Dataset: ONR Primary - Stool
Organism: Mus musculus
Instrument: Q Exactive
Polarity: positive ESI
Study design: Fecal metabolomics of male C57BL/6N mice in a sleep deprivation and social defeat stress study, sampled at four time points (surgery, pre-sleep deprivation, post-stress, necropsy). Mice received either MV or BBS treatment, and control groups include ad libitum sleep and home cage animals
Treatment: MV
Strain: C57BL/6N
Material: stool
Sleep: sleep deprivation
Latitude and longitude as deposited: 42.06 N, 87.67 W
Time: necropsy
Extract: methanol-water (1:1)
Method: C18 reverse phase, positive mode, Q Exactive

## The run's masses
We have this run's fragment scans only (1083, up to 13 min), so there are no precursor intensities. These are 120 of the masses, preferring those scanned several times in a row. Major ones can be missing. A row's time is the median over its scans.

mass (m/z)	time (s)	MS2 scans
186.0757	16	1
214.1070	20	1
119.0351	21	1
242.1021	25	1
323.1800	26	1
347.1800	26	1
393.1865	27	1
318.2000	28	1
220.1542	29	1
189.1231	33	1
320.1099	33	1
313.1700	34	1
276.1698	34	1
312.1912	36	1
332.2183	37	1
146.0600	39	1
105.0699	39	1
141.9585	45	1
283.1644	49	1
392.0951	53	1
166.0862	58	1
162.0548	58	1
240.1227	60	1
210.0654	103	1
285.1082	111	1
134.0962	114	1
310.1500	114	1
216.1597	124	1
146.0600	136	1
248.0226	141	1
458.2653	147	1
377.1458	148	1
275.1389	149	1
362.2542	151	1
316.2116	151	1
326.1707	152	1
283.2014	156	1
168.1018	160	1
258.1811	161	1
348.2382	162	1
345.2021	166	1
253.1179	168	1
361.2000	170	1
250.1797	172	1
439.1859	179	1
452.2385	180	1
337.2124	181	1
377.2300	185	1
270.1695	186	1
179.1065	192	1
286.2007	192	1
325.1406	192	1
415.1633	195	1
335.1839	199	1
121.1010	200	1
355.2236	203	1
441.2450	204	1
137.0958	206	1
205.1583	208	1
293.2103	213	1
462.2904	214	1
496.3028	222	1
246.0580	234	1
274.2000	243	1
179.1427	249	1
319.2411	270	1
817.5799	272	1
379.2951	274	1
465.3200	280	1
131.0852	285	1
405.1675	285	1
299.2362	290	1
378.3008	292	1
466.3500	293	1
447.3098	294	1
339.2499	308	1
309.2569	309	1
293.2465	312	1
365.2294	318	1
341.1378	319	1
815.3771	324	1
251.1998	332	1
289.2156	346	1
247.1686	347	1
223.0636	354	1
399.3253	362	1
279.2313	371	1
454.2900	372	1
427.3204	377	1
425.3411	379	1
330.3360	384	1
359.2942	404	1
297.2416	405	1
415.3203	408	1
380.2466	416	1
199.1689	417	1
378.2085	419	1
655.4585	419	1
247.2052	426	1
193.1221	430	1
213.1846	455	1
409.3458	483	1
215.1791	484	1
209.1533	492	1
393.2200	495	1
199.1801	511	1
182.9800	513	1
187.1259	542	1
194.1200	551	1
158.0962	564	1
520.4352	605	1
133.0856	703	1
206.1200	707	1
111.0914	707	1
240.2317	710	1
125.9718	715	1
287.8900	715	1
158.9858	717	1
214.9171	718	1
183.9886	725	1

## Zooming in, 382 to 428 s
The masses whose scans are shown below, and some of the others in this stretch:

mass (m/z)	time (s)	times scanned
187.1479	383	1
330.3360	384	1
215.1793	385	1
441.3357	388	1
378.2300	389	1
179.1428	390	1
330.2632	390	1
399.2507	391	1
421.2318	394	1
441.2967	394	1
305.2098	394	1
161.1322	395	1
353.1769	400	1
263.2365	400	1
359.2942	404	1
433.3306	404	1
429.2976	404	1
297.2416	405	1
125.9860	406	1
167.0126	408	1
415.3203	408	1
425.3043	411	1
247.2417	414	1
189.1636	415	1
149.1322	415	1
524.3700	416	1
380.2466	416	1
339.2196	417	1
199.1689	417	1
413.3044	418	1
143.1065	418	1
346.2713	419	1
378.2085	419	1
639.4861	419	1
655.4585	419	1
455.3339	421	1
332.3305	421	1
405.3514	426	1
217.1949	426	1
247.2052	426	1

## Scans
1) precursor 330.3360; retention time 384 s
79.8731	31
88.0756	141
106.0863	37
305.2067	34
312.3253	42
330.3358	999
Ion formula C20H44NO2+; adduct and structure open.
Peak assignments:
- 330.3358 = C20H44NO2+ precursor
- 312.3253 = C20H42NO+ (H2O lost)
- 106.0863 = C4H12NO2+
- 88.0756 = C4H10NO+

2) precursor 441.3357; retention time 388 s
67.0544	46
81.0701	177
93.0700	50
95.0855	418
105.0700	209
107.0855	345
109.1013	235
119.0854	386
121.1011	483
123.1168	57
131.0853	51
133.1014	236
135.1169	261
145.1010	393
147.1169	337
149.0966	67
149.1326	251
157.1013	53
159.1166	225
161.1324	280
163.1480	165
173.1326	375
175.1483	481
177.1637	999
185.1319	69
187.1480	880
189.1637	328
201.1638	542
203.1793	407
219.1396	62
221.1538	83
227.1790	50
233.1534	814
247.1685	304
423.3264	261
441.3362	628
Ion formula C29H45O3+; adduct and structure open. Likely class: Prenol lipids.
Peak assignments:
- 441.3362 = C29H45O3+ precursor
- 423.3264 = C29H43O2+ (H2O lost)
- 247.1685 = C16H23O2+ (C13H22O lost)
- 233.1534 = C15H21O2+
- 227.1790 = C17H23+
- 221.1538 = C14H21O2+
- 203.1793 = C15H23+
- 201.1638 = C15H21+
- 189.1637 = C14H21+
- 187.1480 = C14H19+
- 185.1319 = C14H17+
- 177.1637 = C13H21+
- 175.1483 = C13H19+
- 173.1326 = C13H17+
- 163.1480 = C12H19+
- 161.1324 = C12H17+
- 159.1166 = C12H15+
- 157.1013 = C12H13+
- 149.1326 = C11H17+
- 149.0966 = C10H13O+
- 147.1169 = C11H15+
- 145.1010 = C11H13+
- 135.1169 = C10H15+
- 133.1014 = C10H13+
- 131.0853 = C10H11+
- 123.1168 = C9H15+
- 121.1011 = C9H13+
- 119.0854 = C9H11+
- 109.1013 = C8H13+
- 107.0855 = C8H11+
- 105.0700 = C8H9+
- 95.0855 = C7H11+
- 93.0700 = C7H9+
- 81.0701 = C6H9+
- 67.0544 = C5H7+

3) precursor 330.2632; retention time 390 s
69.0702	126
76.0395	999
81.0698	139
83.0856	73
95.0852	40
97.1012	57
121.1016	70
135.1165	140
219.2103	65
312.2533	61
[M+H]+ of C18H35NO4. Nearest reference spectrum 3-hydroxyhexadecanoyl glycine, C(CCCCCC)CCCCCCC(O)CC(=O)NCC(=O)O; the fit is partial, so an isomer is as likely. Chain, branch and double-bond positions are not determined. Compound class: Organic acids and derivatives / Carboxylic acids and derivatives.
Peak assignments:
- 312.2533 = C18H34NO3+ (H2O lost)
- 219.2103 = C16H27+
- 135.1165 = C10H15+
- 121.1016 = C9H13+
- 97.1012 = C7H13+
- 95.0852 = C7H11+
- 83.0856 = C6H11+
- 81.0698 = C6H9+
- 76.0395 = C2H6NO2+
- 69.0702 = C5H9+

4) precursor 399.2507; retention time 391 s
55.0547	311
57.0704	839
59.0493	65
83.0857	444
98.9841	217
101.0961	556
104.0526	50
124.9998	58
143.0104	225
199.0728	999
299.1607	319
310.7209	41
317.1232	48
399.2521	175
Best structure, with high confidence: Tri(butoxyethyl)phosphate, CCCCOCCOP(=O)(OCCOCCCC)OCCOCCCC (C18H39O7P, [M+H]+). Likely class: Organic phosphoric acids and derivatives.
Peak assignments:
- 399.2521 = C18H40O7P+ precursor
- 299.1607 = C12H28O6P+ (piece *OP(=O)(OCCOCCCC)OCCOCCCC)
- 199.0728 = C6H16O5P+
- 143.0104 = C2H8O5P+
- 124.9998 = C2H6O4P+
- 101.0961 = C6H13O+ (piece *CCOCCCC)
- 98.9841 = H4O4P+
- 83.0857 = C6H11+
- 59.0493 = C3H7O+
- 57.0704 = C4H9+ (piece *CCCC)
- 55.0547 = C4H7+
Possible structures for C18H39O7P [M+H]+ (probability):
- Tri(butoxyethyl)phosphate, CCCCOCCOP(=O)(OCCOCCCC)OCCOCCCC 0.97
- not listed 0.03

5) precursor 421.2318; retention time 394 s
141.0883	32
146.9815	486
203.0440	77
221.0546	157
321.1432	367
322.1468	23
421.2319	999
Elutes with scan 4, and together they fit one molecule, C18H39O7P, as [M+H]+ there and [M+Na]+ here. The ion is then C18H39NaO7P+.
Peak assignments:
- 421.2319 = C18H39NaO7P+ precursor
- 321.1432 = C12H27NaO6P+ (C6H12O lost)
- 221.0546 = C6H15NaO5P+
- 203.0440 = C6H13NaO4P+
- 146.9815 = C2H5NaO4P+
- 141.0883 = C6H14NaO2+
Possible structures for C18H39O7P [M+Na]+ (probability):
- Tri(butoxyethyl)phosphate, CCCCOCCOP(=O)(OCCOCCCC)OCCOCCCC 0.17
- not listed 0.83

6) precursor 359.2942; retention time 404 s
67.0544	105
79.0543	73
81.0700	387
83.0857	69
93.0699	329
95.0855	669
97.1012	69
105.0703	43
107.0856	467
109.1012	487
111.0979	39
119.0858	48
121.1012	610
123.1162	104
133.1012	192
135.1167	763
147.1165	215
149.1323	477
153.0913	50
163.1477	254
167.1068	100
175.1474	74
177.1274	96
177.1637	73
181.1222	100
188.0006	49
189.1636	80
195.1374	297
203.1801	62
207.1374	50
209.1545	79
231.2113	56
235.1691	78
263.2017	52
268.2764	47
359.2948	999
Level 2: Lithocholic acid | C24H40O3 | [M+H-H2O]+ | CC(CCC(=O)O)C1CCC2C3CCC4CC(O)CCC4(C)C3CCC12C. Belongs to Steroids and steroid derivatives.
Peak assignments:
- 359.2948 = C24H39O2+ precursor
- 235.1691 = C15H23O2+ (C9H16 lost)
- 207.1374 = C13H19O2+ (C11H20 lost)
- 203.1801 = C15H23+ (C9H16O2 lost)
- 195.1374 = C12H19O2+ (C12H20 lost)
- 189.1636 = C14H21+ (C10H18O2 lost)
- 181.1222 = C11H17O2+ (C13H22 lost)
- 177.1637 = C13H21+ (C11H18O2 lost)
- 177.1274 = C12H17O+ (C12H22O lost)
- 175.1474 = C13H19+ (C11H20O2 lost)
- 167.1068 = C10H15O2+ (C14H24 lost)
- 163.1477 = C12H19+ (C12H20O2 lost)
- 153.0913 = C9H13O2+
- 149.1323 = C11H17+
- 147.1165 = C11H15+
- 135.1167 = C10H15+
- 133.1012 = C10H13+
- 123.1162 = C9H15+
- 121.1012 = C9H13+
- 119.0858 = C9H11+
- 109.1012 = C8H13+
- 107.0856 = C8H11+
- 105.0703 = C8H9+
- 97.1012 = C7H13+
- 95.0855 = C7H11+
- 93.0699 = C7H9+
- 83.0857 = C6H11+
- 81.0700 = C6H9+
- 79.0543 = C6H7+
- 67.0544 = C5H7+

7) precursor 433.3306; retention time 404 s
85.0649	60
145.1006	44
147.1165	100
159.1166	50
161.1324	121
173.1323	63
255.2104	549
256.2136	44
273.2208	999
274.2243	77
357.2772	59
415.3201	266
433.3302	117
[M+H]+ of C27H44O4; a weak lead is Barbourgenin, CC1C2C(CC3C4CCC5CC(O)CCC5(C)C4CCC32C)OC12CCC(CO)CO2 or something close to it.
Peak assignments:
- 433.3302 = C27H45O4+ precursor
- 415.3201 = C27H43O3+ (H2O lost)
- 357.2772 = C24H37O2+ (C3H8O2 lost)
- 273.2208 = C19H29O+ (C8H16O3 lost)
- 255.2104 = C19H27+ (C8H18O4 lost)
- 173.1323 = C13H17+
- 161.1324 = C12H17+
- 159.1166 = C12H15+
- 147.1165 = C11H15+
- 145.1006 = C11H13+
- 85.0649 = C5H9O+

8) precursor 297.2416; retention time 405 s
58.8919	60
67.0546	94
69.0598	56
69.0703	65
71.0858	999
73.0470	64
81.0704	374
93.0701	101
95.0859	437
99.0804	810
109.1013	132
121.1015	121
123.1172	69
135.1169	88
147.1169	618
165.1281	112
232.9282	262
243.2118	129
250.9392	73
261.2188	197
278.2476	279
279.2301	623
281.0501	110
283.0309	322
Ion formula C18H33O3+; adduct and structure open.
Peak assignments:
- 165.1281 = C11H17O+ (C7H16O2 lost)
- 147.1169 = C11H15+
- 135.1169 = C10H15+ (C8H18O3 lost)
- 123.1172 = C9H15+ (C9H18O3 lost)
- 121.1015 = C9H13+ (C9H20O3 lost)
- 109.1013 = C8H13+ (C10H20O3 lost)
- 99.0804 = C6H11O+ (C12H22O2 lost)
- 95.0859 = C7H11+
- 93.0701 = C7H9+
- 81.0704 = C6H9+
- 71.0858 = C5H11+
- 69.0703 = C5H9+
- 67.0546 = C5H7+

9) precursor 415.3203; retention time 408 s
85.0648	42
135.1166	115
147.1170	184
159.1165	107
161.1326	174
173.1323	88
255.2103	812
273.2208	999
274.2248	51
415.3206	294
Elutes with scan 7, and the two masses fit one molecule, C27H44O4, as [M+H]+ there and [M+H-H2O]+ here. That would make the ion C27H43O3+.
Peak assignments:
- 415.3206 = C27H43O3+ precursor
- 273.2208 = C19H29O+ (C8H14O2 lost)
- 255.2103 = C19H27+ (C8H16O3 lost)
- 173.1323 = C13H17+
- 161.1326 = C12H17+
- 159.1165 = C12H15+
- 147.1170 = C11H15+
- 135.1166 = C10H15+
- 85.0648 = C5H9O+

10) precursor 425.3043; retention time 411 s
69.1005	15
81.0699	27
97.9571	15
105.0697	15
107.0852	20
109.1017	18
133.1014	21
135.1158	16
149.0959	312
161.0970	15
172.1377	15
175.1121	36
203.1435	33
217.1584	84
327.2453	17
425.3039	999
Ion formula C28H41O3+; adduct and structure open.
Peak assignments:
- 425.3039 = C28H41O3+ precursor
- 217.1584 = C15H21O+
- 203.1435 = C14H19O+
- 175.1121 = C12H15O+
- 149.0959 = C10H13O+
- 135.1158 = C10H15+
- 133.1014 = C10H13+
- 109.1017 = C8H13+
- 107.0852 = C8H11+
- 105.0697 = C8H9+
- 81.0699 = C6H9+

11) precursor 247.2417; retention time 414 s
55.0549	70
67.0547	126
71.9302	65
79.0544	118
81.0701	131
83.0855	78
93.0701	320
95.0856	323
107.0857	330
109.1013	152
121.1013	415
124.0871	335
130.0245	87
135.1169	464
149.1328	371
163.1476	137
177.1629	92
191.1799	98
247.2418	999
Ion formula C18H31+; adduct and structure open.
Peak assignments:
- 247.2418 = C18H31+ precursor
- 191.1799 = C14H23+ (C4H8 lost)
- 177.1629 = C13H21+ (C5H10 lost)
- 163.1476 = C12H19+ (C6H12 lost)
- 149.1328 = C11H17+ (C7H14 lost)
- 135.1169 = C10H15+ (C8H16 lost)
- 121.1013 = C9H13+ (C9H18 lost)
- 109.1013 = C8H13+ (C10H18 lost)
- 107.0857 = C8H11+ (C10H20 lost)
- 95.0856 = C7H11+ (C11H20 lost)
- 93.0701 = C7H9+ (C11H22 lost)
- 83.0855 = C6H11+ (C12H20 lost)
- 81.0701 = C6H9+ (C12H22 lost)
- 79.0544 = C6H7+ (C12H24 lost)
- 67.0547 = C5H7+ (C13H24 lost)
- 55.0549 = C4H7+ (C14H24 lost)

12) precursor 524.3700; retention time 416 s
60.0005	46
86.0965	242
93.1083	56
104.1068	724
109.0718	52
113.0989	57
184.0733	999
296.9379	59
Level 3: LPC 18:0 | C26H54NO7P | [M+H]+.
Peak assignments:
- 184.0733 = C5H15NO4P+
- 104.1068 = C5H14NO+
- 86.0965 = C5H12N+

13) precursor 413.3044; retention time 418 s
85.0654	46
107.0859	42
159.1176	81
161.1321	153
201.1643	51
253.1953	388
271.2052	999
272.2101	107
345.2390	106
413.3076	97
Ion formula C27H41O3+; adduct and structure open.
Peak assignments:
- 413.3076 = C27H41O3+ precursor
- 271.2052 = C19H27O+ (C8H14O2 lost)
- 253.1953 = C19H25+ (C8H16O3 lost)
- 201.1643 = C15H21+
- 161.1321 = C12H17+
- 159.1176 = C12H15+
- 107.0859 = C8H11+
- 85.0654 = C5H9O+
Possible structures for C27H40O3 [M+H]+ (probability):
- C=C1CCC2(OC1)OC1CC3C4CC=C5CCCC(O)C5(C)C4CCC3(C)C1C2C 0.07
- C=C1CCC2(OC1)OC1CC3C4CCC5CC(=O)CCC5(C)C4CCC3(C)C1C2C (in silico) 0.06
- C=C1CCC2(OC1)OC1CC3C4CC(=O)C5CCCCC5(C)C4CCC3(C)C1C2C 0.03
- not listed 0.84

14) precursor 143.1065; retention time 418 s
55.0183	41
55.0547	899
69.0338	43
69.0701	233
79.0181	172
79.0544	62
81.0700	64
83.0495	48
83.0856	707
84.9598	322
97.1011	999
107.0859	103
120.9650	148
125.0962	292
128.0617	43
C8H15O2+; most likely C8H14O2 as [M+H]+. No structure assigned.
Peak assignments:
- 125.0962 = C8H13O+ (H2O lost)
- 107.0859 = C8H11+ (2 H2O lost)
- 97.1011 = C7H13+ (CH2O2 lost)
- 83.0856 = C6H11+ (C2H4O2 lost)
- 83.0495 = C5H7O+ (C3H8O lost)
- 81.0700 = C6H9+ (C2H6O2 lost)
- 79.0544 = C6H7+
- 69.0701 = C5H9+ (C3H6O2 lost)
- 69.0338 = C4H5O+ (C4H10O lost)
- 55.0547 = C4H7+ (C4H8O2 lost)
- 55.0183 = C3H3O+ (C5H12O lost)
Possible structures for C8H14O2 [M+H]+ (probability):
- CCCC1CCCC(=O)O1 0.26
- gamma-Octanolactone, CCCCC1CCC(=O)O1 0.13
- 6,6-dimethyloxepan-2-one, CC1(C)CCCC(=O)OC1 0.03
- not listed 0.58

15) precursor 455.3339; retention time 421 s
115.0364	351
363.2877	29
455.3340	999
Ion formula C24H48NaO6+; adduct and structure open. Likely class: Fatty Acyls.
Peak assignments:
- 455.3340 = C24H48NaO6+ precursor
- 115.0364 = C3H8NaO3+

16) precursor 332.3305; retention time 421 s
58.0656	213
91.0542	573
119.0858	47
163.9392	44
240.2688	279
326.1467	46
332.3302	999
Ion formula C23H42N+; adduct and structure open. Likely class: Benzene and substituted derivatives.
Peak assignments:
- 332.3302 = C23H42N+ precursor
- 240.2688 = C16H34N+ (C7H8 lost)
- 119.0858 = C9H11+
- 91.0542 = C7H7+
- 58.0656 = C3H8N+

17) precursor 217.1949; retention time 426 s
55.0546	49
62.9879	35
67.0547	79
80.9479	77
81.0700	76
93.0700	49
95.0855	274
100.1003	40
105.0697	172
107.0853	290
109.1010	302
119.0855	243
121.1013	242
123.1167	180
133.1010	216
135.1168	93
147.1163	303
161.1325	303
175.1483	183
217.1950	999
Ion formula C16H25+; adduct and structure open.
Peak assignments:
- 217.1950 = C16H25+ precursor
- 175.1483 = C13H19+ (C3H6 lost)
- 161.1325 = C12H17+ (C4H8 lost)
- 147.1163 = C11H15+ (C5H10 lost)
- 135.1168 = C10H15+ (C6H10 lost)
- 133.1010 = C10H13+ (C6H12 lost)
- 123.1167 = C9H15+ (C7H10 lost)
- 121.1013 = C9H13+ (C7H12 lost)
- 119.0855 = C9H11+ (C7H14 lost)
- 109.1010 = C8H13+ (C8H12 lost)
- 107.0853 = C8H11+ (C8H14 lost)
- 105.0697 = C8H9+ (C8H16 lost)
- 95.0855 = C7H11+ (C9H14 lost)
- 93.0700 = C7H9+ (C9H16 lost)
- 81.0700 = C6H9+ (C10H16 lost)
- 67.0547 = C5H7+ (C11H18 lost)
- 55.0546 = C4H7+ (C12H18 lost)

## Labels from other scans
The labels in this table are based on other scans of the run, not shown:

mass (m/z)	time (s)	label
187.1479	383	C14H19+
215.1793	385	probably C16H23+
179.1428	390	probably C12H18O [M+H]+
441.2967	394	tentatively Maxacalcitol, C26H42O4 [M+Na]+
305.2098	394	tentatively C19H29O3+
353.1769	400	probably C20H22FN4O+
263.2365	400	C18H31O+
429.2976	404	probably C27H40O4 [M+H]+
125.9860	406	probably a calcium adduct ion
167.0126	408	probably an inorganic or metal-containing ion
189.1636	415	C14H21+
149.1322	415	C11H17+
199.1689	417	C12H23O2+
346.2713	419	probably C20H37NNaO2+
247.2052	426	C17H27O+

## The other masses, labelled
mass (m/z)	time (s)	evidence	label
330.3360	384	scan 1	C20H44NO2+
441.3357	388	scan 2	C29H45O3+
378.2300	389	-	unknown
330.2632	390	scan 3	tentatively 3-hydroxyhexadecanoyl glycine or an isomer, C18H35NO4 [M+H]+
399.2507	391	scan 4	Tri(butoxyethyl)phosphate, C18H39O7P [M+H]+, usually a lab contaminant
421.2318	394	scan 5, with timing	probably [M+Na]+ of the molecule that gives 399.2507 (Tri(butoxyethyl)phosphate), usually a lab contaminant
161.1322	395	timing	probably [M+H-H2O]+ of the molecule that gives 179.1428 (C12H18O)
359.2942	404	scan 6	putatively Lithocholic acid, C24H40O3 [M+H-H2O]+
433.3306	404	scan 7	tentatively Barbourgenin or an isomer, C27H44O4 [M+H]+
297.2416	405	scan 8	C18H33O3+
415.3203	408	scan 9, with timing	probably [M+H-H2O]+ of the molecule that gives 433.3306 (tentatively Barbourgenin or an isomer)
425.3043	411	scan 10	C28H41O3+
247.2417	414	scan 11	C18H31+
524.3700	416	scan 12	LPC 18:0, C26H54NO7P [M+H]+
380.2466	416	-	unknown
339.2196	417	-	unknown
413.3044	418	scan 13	C27H41O3+
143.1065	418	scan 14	probably C8H14O2 [M+H]+
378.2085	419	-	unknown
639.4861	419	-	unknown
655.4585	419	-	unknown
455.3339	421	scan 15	C24H48NaO6+
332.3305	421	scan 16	C23H42N+
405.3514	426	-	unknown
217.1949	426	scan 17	C16H25+

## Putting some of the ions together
- At 390 s, 2 masses probably come from one molecule, C12H18O: 179.1428 [M+H]+ and 161.1322 [M+H-H2O]+.
- At 391 s, 2 masses probably come from one molecule, Tri(butoxyethyl)phosphate (C18H39O7P), usually a lab contaminant: 399.2507 [M+H]+ and 421.2318 [M+Na]+.
- At 404 s, 2 masses probably come from one molecule, tentatively Barbourgenin or an isomer (C27H44O4): 433.3306 [M+H]+ and 415.3203 [M+H-H2O]+.